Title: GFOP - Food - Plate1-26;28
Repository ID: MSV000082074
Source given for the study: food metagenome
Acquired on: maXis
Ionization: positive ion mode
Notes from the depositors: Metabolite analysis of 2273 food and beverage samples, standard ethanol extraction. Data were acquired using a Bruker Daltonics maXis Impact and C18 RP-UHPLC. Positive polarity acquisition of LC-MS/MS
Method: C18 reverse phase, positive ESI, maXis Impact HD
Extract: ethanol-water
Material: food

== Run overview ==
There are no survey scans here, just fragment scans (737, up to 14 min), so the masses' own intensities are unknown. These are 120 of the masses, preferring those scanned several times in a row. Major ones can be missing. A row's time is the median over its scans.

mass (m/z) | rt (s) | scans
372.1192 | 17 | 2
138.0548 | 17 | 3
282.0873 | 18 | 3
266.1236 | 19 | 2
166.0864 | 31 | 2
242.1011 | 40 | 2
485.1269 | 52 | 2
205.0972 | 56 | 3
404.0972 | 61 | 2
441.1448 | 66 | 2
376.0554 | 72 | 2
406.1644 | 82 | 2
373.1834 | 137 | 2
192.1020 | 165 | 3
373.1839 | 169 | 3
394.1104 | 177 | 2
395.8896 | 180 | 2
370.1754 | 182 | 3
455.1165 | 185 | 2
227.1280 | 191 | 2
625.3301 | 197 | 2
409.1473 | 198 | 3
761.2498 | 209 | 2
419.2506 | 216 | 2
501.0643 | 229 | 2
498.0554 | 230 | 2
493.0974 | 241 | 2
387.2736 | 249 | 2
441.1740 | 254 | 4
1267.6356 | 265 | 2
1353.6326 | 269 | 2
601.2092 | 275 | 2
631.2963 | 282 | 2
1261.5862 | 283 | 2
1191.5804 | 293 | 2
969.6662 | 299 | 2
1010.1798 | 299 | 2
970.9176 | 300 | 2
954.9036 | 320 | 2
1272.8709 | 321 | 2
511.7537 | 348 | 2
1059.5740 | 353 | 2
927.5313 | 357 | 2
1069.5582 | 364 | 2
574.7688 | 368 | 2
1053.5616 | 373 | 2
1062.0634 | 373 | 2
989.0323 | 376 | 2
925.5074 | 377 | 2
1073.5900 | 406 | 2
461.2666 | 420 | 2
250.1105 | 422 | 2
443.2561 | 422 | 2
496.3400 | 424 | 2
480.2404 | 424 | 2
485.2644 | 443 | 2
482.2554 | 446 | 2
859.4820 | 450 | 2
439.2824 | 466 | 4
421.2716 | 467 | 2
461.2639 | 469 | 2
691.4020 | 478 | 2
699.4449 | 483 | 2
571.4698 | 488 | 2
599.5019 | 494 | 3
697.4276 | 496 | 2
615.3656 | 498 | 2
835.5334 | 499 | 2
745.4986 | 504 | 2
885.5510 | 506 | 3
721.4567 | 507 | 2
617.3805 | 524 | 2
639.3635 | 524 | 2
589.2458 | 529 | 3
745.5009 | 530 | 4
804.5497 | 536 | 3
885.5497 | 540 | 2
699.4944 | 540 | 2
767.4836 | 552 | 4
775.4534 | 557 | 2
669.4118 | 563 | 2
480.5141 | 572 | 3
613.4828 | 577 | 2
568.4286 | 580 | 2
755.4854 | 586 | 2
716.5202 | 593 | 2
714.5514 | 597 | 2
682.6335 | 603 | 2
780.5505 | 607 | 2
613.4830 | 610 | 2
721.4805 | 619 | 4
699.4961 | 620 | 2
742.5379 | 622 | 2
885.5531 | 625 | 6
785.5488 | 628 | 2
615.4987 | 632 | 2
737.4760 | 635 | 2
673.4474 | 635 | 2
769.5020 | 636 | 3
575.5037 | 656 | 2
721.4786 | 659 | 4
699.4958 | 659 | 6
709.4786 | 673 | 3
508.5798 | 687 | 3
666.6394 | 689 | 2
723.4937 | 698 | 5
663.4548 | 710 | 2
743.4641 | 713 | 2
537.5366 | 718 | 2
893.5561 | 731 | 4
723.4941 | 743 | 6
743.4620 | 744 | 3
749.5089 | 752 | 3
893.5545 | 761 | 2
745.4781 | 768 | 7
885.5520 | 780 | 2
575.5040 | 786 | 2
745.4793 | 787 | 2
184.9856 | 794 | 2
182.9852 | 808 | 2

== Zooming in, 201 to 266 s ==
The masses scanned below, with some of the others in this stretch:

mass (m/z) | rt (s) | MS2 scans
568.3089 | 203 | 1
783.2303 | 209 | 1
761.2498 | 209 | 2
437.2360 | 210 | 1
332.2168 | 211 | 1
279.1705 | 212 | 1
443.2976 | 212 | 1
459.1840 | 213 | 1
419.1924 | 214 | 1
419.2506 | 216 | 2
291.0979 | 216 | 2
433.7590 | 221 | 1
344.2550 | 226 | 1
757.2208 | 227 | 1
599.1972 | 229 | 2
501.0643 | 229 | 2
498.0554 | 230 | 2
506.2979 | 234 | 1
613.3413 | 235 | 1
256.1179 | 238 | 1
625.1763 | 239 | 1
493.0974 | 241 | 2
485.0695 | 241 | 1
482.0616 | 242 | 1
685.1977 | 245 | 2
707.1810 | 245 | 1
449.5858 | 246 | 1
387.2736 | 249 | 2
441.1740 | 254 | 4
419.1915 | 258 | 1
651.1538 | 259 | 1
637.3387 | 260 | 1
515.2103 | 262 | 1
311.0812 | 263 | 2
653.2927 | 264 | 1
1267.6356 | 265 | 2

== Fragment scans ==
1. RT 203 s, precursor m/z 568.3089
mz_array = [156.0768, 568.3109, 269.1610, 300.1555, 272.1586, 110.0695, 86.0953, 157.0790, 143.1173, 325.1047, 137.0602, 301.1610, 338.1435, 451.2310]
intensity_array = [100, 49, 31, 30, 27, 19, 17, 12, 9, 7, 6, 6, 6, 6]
C25H42N7O8+; most likely C25H41N7O8 as [M+H]+. No structure assigned. (p = 0.93). Class: Polypeptides.
Annotated peaks:
- m/z 86.0953 C5H12N+
- m/z 137.0602 C8H9O2+
- m/z 143.1173 C7H15N2O+
- m/z 156.0768 C6H10N3O2+
- m/z 269.1610 C12H21N4O3+
- m/z 272.1586 C10H20N6O3+•
- m/z 568.3109 C25H42N7O8+ precursor

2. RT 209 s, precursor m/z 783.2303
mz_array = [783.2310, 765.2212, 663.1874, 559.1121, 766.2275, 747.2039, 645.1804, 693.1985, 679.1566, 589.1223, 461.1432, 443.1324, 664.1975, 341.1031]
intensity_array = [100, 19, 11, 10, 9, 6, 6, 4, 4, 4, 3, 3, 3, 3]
Best ion formula, uncertain: C33H44NaO20+. A better scan would help confirm this. (p = 0.69).
Annotated peaks:
- m/z 443.1324 C23H23O9+
- m/z 461.1432 C23H25O10+
- m/z 645.1804 C31H33O15+
- m/z 663.1874 C29H36NaO16+
- m/z 693.1985 C30H38NaO17+ (loss of C3H6O3)
- m/z 765.2212 C33H42NaO19+ (loss of H2O)
- m/z 783.2310 C33H44NaO20+ precursor

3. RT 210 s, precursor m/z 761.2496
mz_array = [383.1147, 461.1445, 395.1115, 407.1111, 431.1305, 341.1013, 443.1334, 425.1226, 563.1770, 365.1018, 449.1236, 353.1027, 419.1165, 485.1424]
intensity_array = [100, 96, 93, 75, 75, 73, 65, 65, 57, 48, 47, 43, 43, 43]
C33H45O20+; most likely C33H44O20 as [M+H]+. No structure assigned.

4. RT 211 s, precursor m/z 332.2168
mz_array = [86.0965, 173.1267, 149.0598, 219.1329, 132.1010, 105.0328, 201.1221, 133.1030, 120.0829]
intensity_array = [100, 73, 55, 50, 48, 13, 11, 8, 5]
C15H30N3O5+; most likely C15H29N3O5 as [M+H]+. No structure assigned. (p = 0.96).
Candidates for C15H29N3O5 [M+H]+, with the chance of each:
- Ile-Ser-Ile, CCC(C)C(N)C(=O)NC(CO)C(=O)NC(C(=O)O)C(C)CC (0.11)
- Leu-Ser-Leu, CC(C)CC(N)C(=O)NC(CO)C(=O)NC(CC(C)C)C(=O)O (0.06)
- Ile-Ser-Leu, CCC(C)C(N)C(=O)NC(CO)C(=O)NC(CC(C)C)C(=O)O (0.04)
- Leu-Ser-Ile, CCC(C)C(NC(=O)C(CO)NC(=O)C(N)CC(C)C)C(=O)O (0.04)
- not listed (0.75)
Annotated peaks:
- m/z 86.0965 C5H12N+
- m/z 105.0328 C7H5O+
- m/z 132.1010 C6H14NO2+
- m/z 149.0598 C9H9O2+
- m/z 201.1221 C9H17N2O3+
- m/z 219.1329 C9H19N2O4+

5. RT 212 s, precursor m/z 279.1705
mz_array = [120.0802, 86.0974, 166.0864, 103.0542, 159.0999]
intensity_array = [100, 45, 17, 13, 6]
Tentatively H-Ile-Phe, CCC(C)C(N)C(=O)NC(Cc1ccccc1)C(=O)O or a related isomer (C15H22N2O3, [M+H]+). (p = 0.64). Class: Carboxylic acids and derivatives.
Annotated peaks:
- m/z 103.0542 C8H7+
- m/z 120.0802 C8H10N+
- m/z 166.0864 C9H12NO2+

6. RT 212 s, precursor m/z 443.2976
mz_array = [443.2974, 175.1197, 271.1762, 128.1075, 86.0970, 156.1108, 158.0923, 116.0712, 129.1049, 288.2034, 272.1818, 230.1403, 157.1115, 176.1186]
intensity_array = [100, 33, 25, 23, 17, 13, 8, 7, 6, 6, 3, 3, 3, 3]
C20H39N6O5+; most likely C20H38N6O5 as [M+H]+. No structure assigned. (p = 0.99). Class: Polypeptides.
Candidates for C20H38N6O5 [M+H]+, with the chance of each:
- Leupeptin acid, CC(=O)NC(CC(C)C)C(=O)NC(CC(C)C)C(=O)NC(CCCN=C(N)N)C(=O)O (0.19)
- CCC(C)C(NC(C)=O)C(=O)NC(CC(C)C)C(=O)NC(CCCN=C(N)N)C(=O)O (in silico) (0.07)
- not listed (0.74)
Annotated peaks:
- m/z 86.0970 C5H12N+
- m/z 116.0712 C5H10NO2+
- m/z 128.1075 C7H14NO+
- m/z 158.0923 C6H12N3O2+
- m/z 176.1186 C10H14N3+
- m/z 230.1403 C12H16N5+
- m/z 271.1762 C12H23N4O3+
- m/z 288.2034 C12H26N5O3+
- m/z 443.2974 C20H39N6O5+ precursor

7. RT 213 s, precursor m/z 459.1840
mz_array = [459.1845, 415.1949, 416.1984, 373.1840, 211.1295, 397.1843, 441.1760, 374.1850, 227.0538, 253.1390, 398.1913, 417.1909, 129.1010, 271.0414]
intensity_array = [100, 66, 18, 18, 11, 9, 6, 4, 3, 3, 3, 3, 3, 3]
C19H32NaO11+; most likely C19H32O11 as [M+Na]+. No structure assigned.

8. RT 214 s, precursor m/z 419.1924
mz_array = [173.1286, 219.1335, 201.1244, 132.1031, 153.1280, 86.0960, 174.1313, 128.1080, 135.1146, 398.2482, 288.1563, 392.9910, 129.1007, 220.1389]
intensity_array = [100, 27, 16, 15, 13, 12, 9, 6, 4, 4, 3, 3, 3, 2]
Tentatively CC(C)C(NC(=O)C(N)CC(=O)O)C(=O)NC(Cc1c[nH]c2ccccc12)C(=O)O or a related isomer (C20H26N4O6, [M+H]+). (p = 0.68). Class: Polypeptides. A better scan would help confirm this.
Annotated peaks:
- m/z 86.0960 C5H12N+
- m/z 153.1280 C10H17O+
- m/z 173.1286 C8H17N2O2+
- m/z 219.1335 C9H19N2O4+

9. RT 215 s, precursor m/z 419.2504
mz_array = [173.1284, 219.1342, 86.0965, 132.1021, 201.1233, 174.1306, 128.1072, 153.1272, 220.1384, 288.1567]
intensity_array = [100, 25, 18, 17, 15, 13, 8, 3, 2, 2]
C18H35N4O7+; most likely C18H34N4O7 as [M+H]+. No structure assigned. (p = 0.97). Class: Polypeptides.
Candidates for C18H34N4O7 [M+H]+, with the chance of each:
- CC(C)CC(NC(=O)C(CO)NC(=O)C(CC(C)C)NC(=O)C(N)CO)C(=O)O (in silico) (0.04)
- CCC(C)C(NC(=O)C(N)CO)C(=O)NC(CO)C(=O)NC(CC(C)C)C(=O)O (in silico) (0.03)
- CCC(C)C(NC(=O)C(CO)NC(=O)C(NC(=O)C(N)CO)C(C)CC)C(=O)O (in silico) (0.03)
- not listed (0.90)
Annotated peaks:
- m/z 86.0965 C5H12N+
- m/z 128.1072 C7H14NO+
- m/z 132.1021 C6H14NO2+
- m/z 173.1284 C8H17N2O2+
- m/z 201.1233 C9H17N2O3+
- m/z 219.1342 C9H19N2O4+

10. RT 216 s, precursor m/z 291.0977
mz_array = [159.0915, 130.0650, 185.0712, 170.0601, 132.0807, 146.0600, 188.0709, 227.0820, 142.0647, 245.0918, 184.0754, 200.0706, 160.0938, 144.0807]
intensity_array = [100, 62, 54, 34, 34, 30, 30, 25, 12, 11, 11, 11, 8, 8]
Tentatively Malonyltryptophan, O=C(O)CC(=O)NC(Cc1c[nH]c2ccccc12)C(=O)O (C14H14N2O5, [M+H]+). (p = 0.67). Class: Carboxylic acids and derivatives.
Candidates for C14H14N2O5 [M+H]+, with the chance of each:
- Malonyltryptophan, O=C(O)CC(=O)NC(Cc1c[nH]c2ccccc12)C(=O)O (0.67)
- not listed (0.33)
Annotated peaks:
- m/z 130.0650 C9H8N+
- m/z 132.0807 C9H10N+
- m/z 142.0647 C10H8N+
- m/z 144.0807 C10H10N+
- m/z 146.0600 C9H8NO+
- m/z 159.0915 C10H11N2+
- m/z 170.0601 C11H8NO+
- m/z 184.0754 C12H10NO+
- m/z 185.0712 C11H9N2O+
- m/z 188.0709 C11H10NO2+
- m/z 200.0706 C12H10NO2+ (loss of C2H5NO3)
- m/z 227.0820 C13H11N2O2+ (loss of CH2O2 + H2O)
- m/z 245.0918 C13H13N2O3+ (loss of CH2O2)

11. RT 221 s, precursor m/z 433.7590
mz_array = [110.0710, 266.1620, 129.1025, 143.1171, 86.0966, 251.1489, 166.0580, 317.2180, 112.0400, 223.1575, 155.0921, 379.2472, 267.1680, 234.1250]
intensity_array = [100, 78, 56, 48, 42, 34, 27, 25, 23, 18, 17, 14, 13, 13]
Small ions: 155.0921 C6H11N4O+, 129.1025 C6H13N2O+, 110.0710 C5H8N3+, 86.0966 C5H12N+. Often a marker: 110.0710 (histidine immonium), 86.0966 (leucine or isoleucine immonium); isomers are possible.

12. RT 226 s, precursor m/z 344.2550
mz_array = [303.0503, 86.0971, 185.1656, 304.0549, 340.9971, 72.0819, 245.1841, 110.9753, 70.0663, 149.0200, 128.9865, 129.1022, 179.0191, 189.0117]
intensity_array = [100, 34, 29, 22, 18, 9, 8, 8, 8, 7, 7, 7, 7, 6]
Composition C17H34N3O4+; not identified further. A better scan would help confirm this. Some main peaks are unassigned, so the spectrum may be mixed.

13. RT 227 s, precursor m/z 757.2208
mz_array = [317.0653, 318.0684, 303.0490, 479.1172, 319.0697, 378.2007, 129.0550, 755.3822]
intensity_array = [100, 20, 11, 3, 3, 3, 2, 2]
Composition C33H41O20+; not identified further. (p = 0.98). Class: Flavonoids.
Annotated peaks:
- m/z 303.0490 C15H11O7+
- m/z 317.0653 C16H13O7+

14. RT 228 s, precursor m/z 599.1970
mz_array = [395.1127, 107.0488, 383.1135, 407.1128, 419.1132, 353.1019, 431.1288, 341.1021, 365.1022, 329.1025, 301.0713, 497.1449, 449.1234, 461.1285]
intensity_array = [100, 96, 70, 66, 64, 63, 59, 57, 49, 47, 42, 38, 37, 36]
Composition C27H35O15+; not identified further.

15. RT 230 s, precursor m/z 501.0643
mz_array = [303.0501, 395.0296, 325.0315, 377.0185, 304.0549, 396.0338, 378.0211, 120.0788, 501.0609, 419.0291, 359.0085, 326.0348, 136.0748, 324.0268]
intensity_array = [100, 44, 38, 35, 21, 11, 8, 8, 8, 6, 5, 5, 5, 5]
Tentatively Quercetin-3-O-glucuronide, O=C(O)C1OC(Oc2c(-c3ccc(O)c(O)c3)oc3cc(O)cc(O)c3c2=O)C(O)C(O)C1O or a related isomer (C21H18O13, [M+Na]+). (p = 0.62). Class: Flavonoids.
Candidates for C21H18O13 [M+Na]+, with the chance of each:
- Quercetin-3-O-glucuronide, O=C(O)C1OC(Oc2c(-c3ccc(O)c(O)c3)oc3cc(O)cc(O)c3c2=O)C(O)C(O)C1O (0.29)
- Hypolaetin 8-glucuronide, O=C(O)C1OC(Oc2c(O)cc(O)c3c(=O)cc(-c4ccc(O)c(O)c4)oc23)C(O)C(O)C1O (0.07)
- O=C(O)C1OC(Oc2cc3oc(-c4ccc(O)c(O)c4)cc(=O)c3c(O)c2O)C(O)C(O)C1O (0.05)
- not listed (0.59)
Annotated peaks:
- m/z 303.0501 C15H11O7+
- m/z 325.0315 C15H10NaO7+
- m/z 501.0609 C21H18NaO13+ precursor

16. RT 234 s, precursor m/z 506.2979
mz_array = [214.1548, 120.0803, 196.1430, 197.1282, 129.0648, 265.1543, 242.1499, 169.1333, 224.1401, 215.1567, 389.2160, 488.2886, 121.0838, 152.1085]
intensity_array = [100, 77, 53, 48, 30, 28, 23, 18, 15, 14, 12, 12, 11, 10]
C25H40N5O6+; most likely C25H39N5O6 as [M+H]+. No structure assigned. (p = 0.97). Class: Polypeptides.
Annotated peaks:
- m/z 120.0803 C8H10N+
- m/z 129.0648 C5H9N2O2+
- m/z 169.1333 C9H17N2O+
- m/z 197.1282 C10H17N2O2+
- m/z 214.1548 C10H20N3O2+
- m/z 224.1401 C13H20O3+•
- m/z 242.1499 C11H20N3O3+
- m/z 265.1543 C14H21N2O3+

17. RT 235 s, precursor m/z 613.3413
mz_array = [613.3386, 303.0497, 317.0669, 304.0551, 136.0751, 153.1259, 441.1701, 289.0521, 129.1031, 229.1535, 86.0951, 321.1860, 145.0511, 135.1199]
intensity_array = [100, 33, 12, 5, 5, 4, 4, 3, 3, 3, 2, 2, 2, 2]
Composition C26H54NaO14+; not identified further. This ion alone may not settle the call.

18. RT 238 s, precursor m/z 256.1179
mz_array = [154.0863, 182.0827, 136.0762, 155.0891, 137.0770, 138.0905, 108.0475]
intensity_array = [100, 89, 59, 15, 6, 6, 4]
Best ion formula, uncertain: C12H18NO5+. (p = 0.88).
Annotated peaks:
- m/z 136.0762 C8H10NO+
- m/z 138.0905 C8H12NO+
- m/z 154.0863 C8H12NO2+

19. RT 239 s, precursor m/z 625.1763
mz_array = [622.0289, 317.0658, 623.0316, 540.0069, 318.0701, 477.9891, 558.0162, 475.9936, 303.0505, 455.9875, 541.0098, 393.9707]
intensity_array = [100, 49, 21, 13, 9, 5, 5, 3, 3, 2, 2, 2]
Composition C28H33O16+; not identified further. Some main peaks are unassigned, so the spectrum may be mixed.

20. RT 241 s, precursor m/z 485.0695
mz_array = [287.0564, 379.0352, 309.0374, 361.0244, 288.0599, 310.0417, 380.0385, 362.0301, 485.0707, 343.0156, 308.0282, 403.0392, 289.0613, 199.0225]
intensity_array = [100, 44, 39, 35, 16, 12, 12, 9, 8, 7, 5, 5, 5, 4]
Composition C21H18NaO12+; not identified further.

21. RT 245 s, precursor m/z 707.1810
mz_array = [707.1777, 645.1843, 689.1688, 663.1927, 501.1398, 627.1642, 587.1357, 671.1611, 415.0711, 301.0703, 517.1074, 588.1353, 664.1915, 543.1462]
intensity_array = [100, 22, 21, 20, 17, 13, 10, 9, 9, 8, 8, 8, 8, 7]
Ranked ion formulas (unconfirmed): C29H35F3N2O13P+, score 0.50. Precursor loses H2O to 689.1688.

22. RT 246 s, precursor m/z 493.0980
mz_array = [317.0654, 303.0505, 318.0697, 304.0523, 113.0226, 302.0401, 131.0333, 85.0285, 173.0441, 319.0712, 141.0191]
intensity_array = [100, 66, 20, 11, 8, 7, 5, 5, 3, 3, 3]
Likely COc1cc(-c2oc3cc(O)cc(O)c3c(=O)c2OC2OC(C(=O)O)C(O)C(O)C2O)ccc1O or a close isomer (C22H20O13, [M+H]+). (p = 0.72). Class: Flavonoids.
Annotated peaks:
- m/z 85.0285 C4H5O2+
- m/z 113.0226 C5H5O3+
- m/z 131.0333 C5H7O4+
- m/z 317.0654 C16H13O7+

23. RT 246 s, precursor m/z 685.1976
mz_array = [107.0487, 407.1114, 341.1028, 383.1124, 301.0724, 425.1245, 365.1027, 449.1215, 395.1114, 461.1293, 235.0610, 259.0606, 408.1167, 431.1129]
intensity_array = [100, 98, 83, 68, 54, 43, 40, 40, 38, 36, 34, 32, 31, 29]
Small ions: 107.0487 C7H7O+.

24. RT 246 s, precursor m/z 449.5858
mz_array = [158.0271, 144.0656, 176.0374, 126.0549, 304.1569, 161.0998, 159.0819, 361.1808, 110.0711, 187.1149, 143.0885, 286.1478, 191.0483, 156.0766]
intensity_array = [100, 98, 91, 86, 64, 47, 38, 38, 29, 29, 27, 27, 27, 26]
Small ions: 156.0766 C6H10N3O2+, 144.0656 C6H10NO3+, 126.0549 C6H8NO2+, 110.0711 C5H8N3+. Often a marker: 110.0711 (histidine immonium); isomers are possible.

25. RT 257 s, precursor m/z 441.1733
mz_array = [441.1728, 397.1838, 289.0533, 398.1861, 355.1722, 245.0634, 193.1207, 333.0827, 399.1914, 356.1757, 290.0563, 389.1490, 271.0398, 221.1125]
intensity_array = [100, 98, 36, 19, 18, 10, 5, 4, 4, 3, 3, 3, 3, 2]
C19H30NaO10+; most likely C19H30O10 as [M+Na]+. No structure assigned. (p = 0.90).
Annotated peaks:
- m/z 245.0634 C8H14NaO7+
- m/z 289.0533 C9H14NaO9+
- m/z 355.1722 C16H28NaO7+ (loss of C3H2O3)
- m/z 397.1838 C18H30NaO8+ (loss of CO2)
- m/z 441.1728 C19H30NaO10+ precursor

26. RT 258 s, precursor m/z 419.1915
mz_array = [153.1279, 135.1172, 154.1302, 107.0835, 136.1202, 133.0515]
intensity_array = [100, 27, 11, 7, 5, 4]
Comes out with scan 25, and together they fit one molecule, C19H30O10, as [M+Na]+ there and [M+H]+ here. So this ion is probably C19H31O10+.
Annotated peaks:
- m/z 135.1172 C10H15+
- m/z 153.1279 C10H17O+

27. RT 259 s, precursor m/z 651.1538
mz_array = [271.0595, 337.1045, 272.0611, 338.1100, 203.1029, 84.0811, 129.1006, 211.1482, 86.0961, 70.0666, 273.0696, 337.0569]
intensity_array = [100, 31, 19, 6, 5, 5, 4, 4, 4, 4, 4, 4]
Best ion formula, uncertain: C29H31O17+. This ion alone may not settle the call. (p = 0.52).
Annotated peaks:
- m/z 211.1482 C16H19+
- m/z 271.0595 C15H11O5+

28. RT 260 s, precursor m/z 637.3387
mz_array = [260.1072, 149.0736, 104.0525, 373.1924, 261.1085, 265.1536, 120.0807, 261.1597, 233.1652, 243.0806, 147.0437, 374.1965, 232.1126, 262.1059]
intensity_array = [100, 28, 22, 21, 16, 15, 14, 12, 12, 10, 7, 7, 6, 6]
C30H49N6O7S+; most likely C30H48N6O7S as [M+H]+. No structure assigned. (p = 0.98). Class: Carboxylic acids and derivatives.
Candidates for C30H48N6O7S [M+H]+, with the chance of each:
- CSCCC(N)C(=O)NC(CCC(N)=O)C(=O)NC(CC(C)C)C(=O)NC(Cc1ccccc1)C(=O)NC(C(=O)O)C(C)C (in silico) (0.09)
- CCC(C)C(NC(=O)C(CCC(N)=O)NC(=O)C(N)CCSC)C(=O)NC(Cc1ccccc1)C(=O)NC(C(=O)O)C(C)C (in silico) (0.08)
- not listed (0.83)
Annotated peaks:
- m/z 104.0525 C4H10NS+
- m/z 120.0807 C8H10N+
- m/z 149.0736 C5H13N2OS+
- m/z 233.1652 C14H21N2O+
- m/z 261.1597 C15H21N2O2+
- m/z 265.1536 C14H21N2O3+

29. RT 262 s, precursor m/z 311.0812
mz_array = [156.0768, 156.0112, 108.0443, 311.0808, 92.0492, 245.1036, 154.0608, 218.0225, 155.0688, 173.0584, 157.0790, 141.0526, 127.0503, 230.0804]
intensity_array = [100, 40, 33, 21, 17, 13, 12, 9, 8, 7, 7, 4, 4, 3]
Likely Sulfadimethoxine, COc1cc(NS(=O)(=O)c2ccc(N)cc2)nc(OC)n1 (C12H14N4O4S, [M+H]+). (p = 0.79). Class: Benzene and substituted derivatives.
Candidates for C12H14N4O4S [M+H]+, with the chance of each:
- Sulfadimethoxine, COc1cc(NS(=O)(=O)c2ccc(N)cc2)nc(OC)n1 (0.79)
- sulphamoprine, COc1cc(OC)nc(NS(=O)(=O)c2ccc(N)cc2)n1 (0.09)
- Sulfadoxine, COc1ncnc(NS(=O)(=O)c2ccc(N)cc2)c1OC (0.05)
- not listed (0.07)
Annotated peaks:
- m/z 92.0492 C6H6N+
- m/z 108.0443 C6H6NO+
- m/z 154.0608 C6H8N3O2+
- m/z 156.0112 C6H6NO2S+
- m/z 156.0768 C6H10N3O2+
- m/z 218.0225 C6H8N3O4S+ (loss of C6H7N)
- m/z 245.1036 C12H13N4O2+ (loss of H2O2S)
- m/z 311.0808 C12H15N4O4S+ precursor

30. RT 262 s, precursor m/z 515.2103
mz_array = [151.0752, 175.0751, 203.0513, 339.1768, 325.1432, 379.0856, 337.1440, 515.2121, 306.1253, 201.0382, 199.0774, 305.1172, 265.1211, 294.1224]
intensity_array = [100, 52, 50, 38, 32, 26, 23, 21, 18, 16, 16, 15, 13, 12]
Precursor loses C6H8O6 to 339.1768. Small ions: 151.0752 C9H11O2+.

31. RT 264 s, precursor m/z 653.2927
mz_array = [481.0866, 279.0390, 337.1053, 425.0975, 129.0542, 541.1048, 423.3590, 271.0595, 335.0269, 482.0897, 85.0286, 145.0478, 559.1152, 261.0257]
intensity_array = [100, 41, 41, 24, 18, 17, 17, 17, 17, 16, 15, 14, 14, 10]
Small ions: 129.0542 C6H9O3+, 85.0286 C4H5O2+.

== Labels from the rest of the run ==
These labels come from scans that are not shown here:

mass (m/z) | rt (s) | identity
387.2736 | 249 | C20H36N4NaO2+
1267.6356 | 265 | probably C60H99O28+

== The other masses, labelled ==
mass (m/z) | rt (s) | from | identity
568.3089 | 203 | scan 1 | probably C25H41N7O8 [M+H]+
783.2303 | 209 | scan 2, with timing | probably [M+Na]+ of the molecule that gives 761.2498 (C33H44O20)
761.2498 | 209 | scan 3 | probably C33H44O20 [M+H]+
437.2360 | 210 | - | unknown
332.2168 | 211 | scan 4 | probably C15H29N3O5 [M+H]+
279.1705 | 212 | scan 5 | tentatively H-Ile-Phe or an isomer, C15H22N2O3 [M+H]+
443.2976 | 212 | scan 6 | probably C20H38N6O5 [M+H]+
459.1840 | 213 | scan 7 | probably C19H32O11 [M+Na]+
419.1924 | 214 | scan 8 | tentatively CC(C)C(NC(=O)C(N)CC(=O)O)C(=O)NC(Cc1c[nH]c2ccccc12)C(=O)O or an isomer, C20H26N4O6 [M+H]+
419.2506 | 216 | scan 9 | probably C18H34N4O7 [M+H]+
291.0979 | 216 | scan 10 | tentatively Malonyltryptophan, C14H14N2O5 [M+H]+
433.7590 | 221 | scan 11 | unknown
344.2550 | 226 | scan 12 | probably C17H34N3O4+ (the spectrum may be mixed)
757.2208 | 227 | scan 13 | C33H41O20+
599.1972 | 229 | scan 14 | probably C27H35O15+
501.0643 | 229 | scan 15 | tentatively Quercetin-3-O-glucuronide or an isomer, C21H18O13 [M+Na]+
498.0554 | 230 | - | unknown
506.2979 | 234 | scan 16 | probably C25H39N5O6 [M+H]+
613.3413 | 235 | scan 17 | probably C26H54NaO14+
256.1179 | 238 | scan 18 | tentatively C12H18NO5+
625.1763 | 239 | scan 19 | probably C28H33O16+ (the spectrum may be mixed)
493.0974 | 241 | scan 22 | likely COc1cc(-c2oc3cc(O)cc(O)c3c(=O)c2OC2OC(C(=O)O)C(O)C(O)C2O)ccc1O or an isomer, C22H20O13 [M+H]+
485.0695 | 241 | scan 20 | probably C21H18NaO12+
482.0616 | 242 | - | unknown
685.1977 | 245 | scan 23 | unknown
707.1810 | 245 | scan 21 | unknown
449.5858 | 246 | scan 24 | unknown
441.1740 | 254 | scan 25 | probably C19H30O10 [M+Na]+
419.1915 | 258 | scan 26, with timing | probably [M+H]+ of the molecule that gives 441.1740 (C19H30O10)
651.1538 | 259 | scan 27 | tentatively C29H31O17+
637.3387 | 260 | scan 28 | probably C30H48N6O7S [M+H]+
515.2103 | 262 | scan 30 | unknown
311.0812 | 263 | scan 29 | likely Sulfadimethoxine, C12H14N4O4S [M+H]+, often an added standard
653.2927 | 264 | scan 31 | unknown

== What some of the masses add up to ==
- At 209 s, 2 masses probably come from one molecule, C33H44O20: 761.2498 [M+H]+ and 783.2303 [M+Na]+.
- At 254 s, 2 masses probably come from one molecule, C19H30O10: 441.1740 [M+Na]+ and 419.1915 [M+H]+.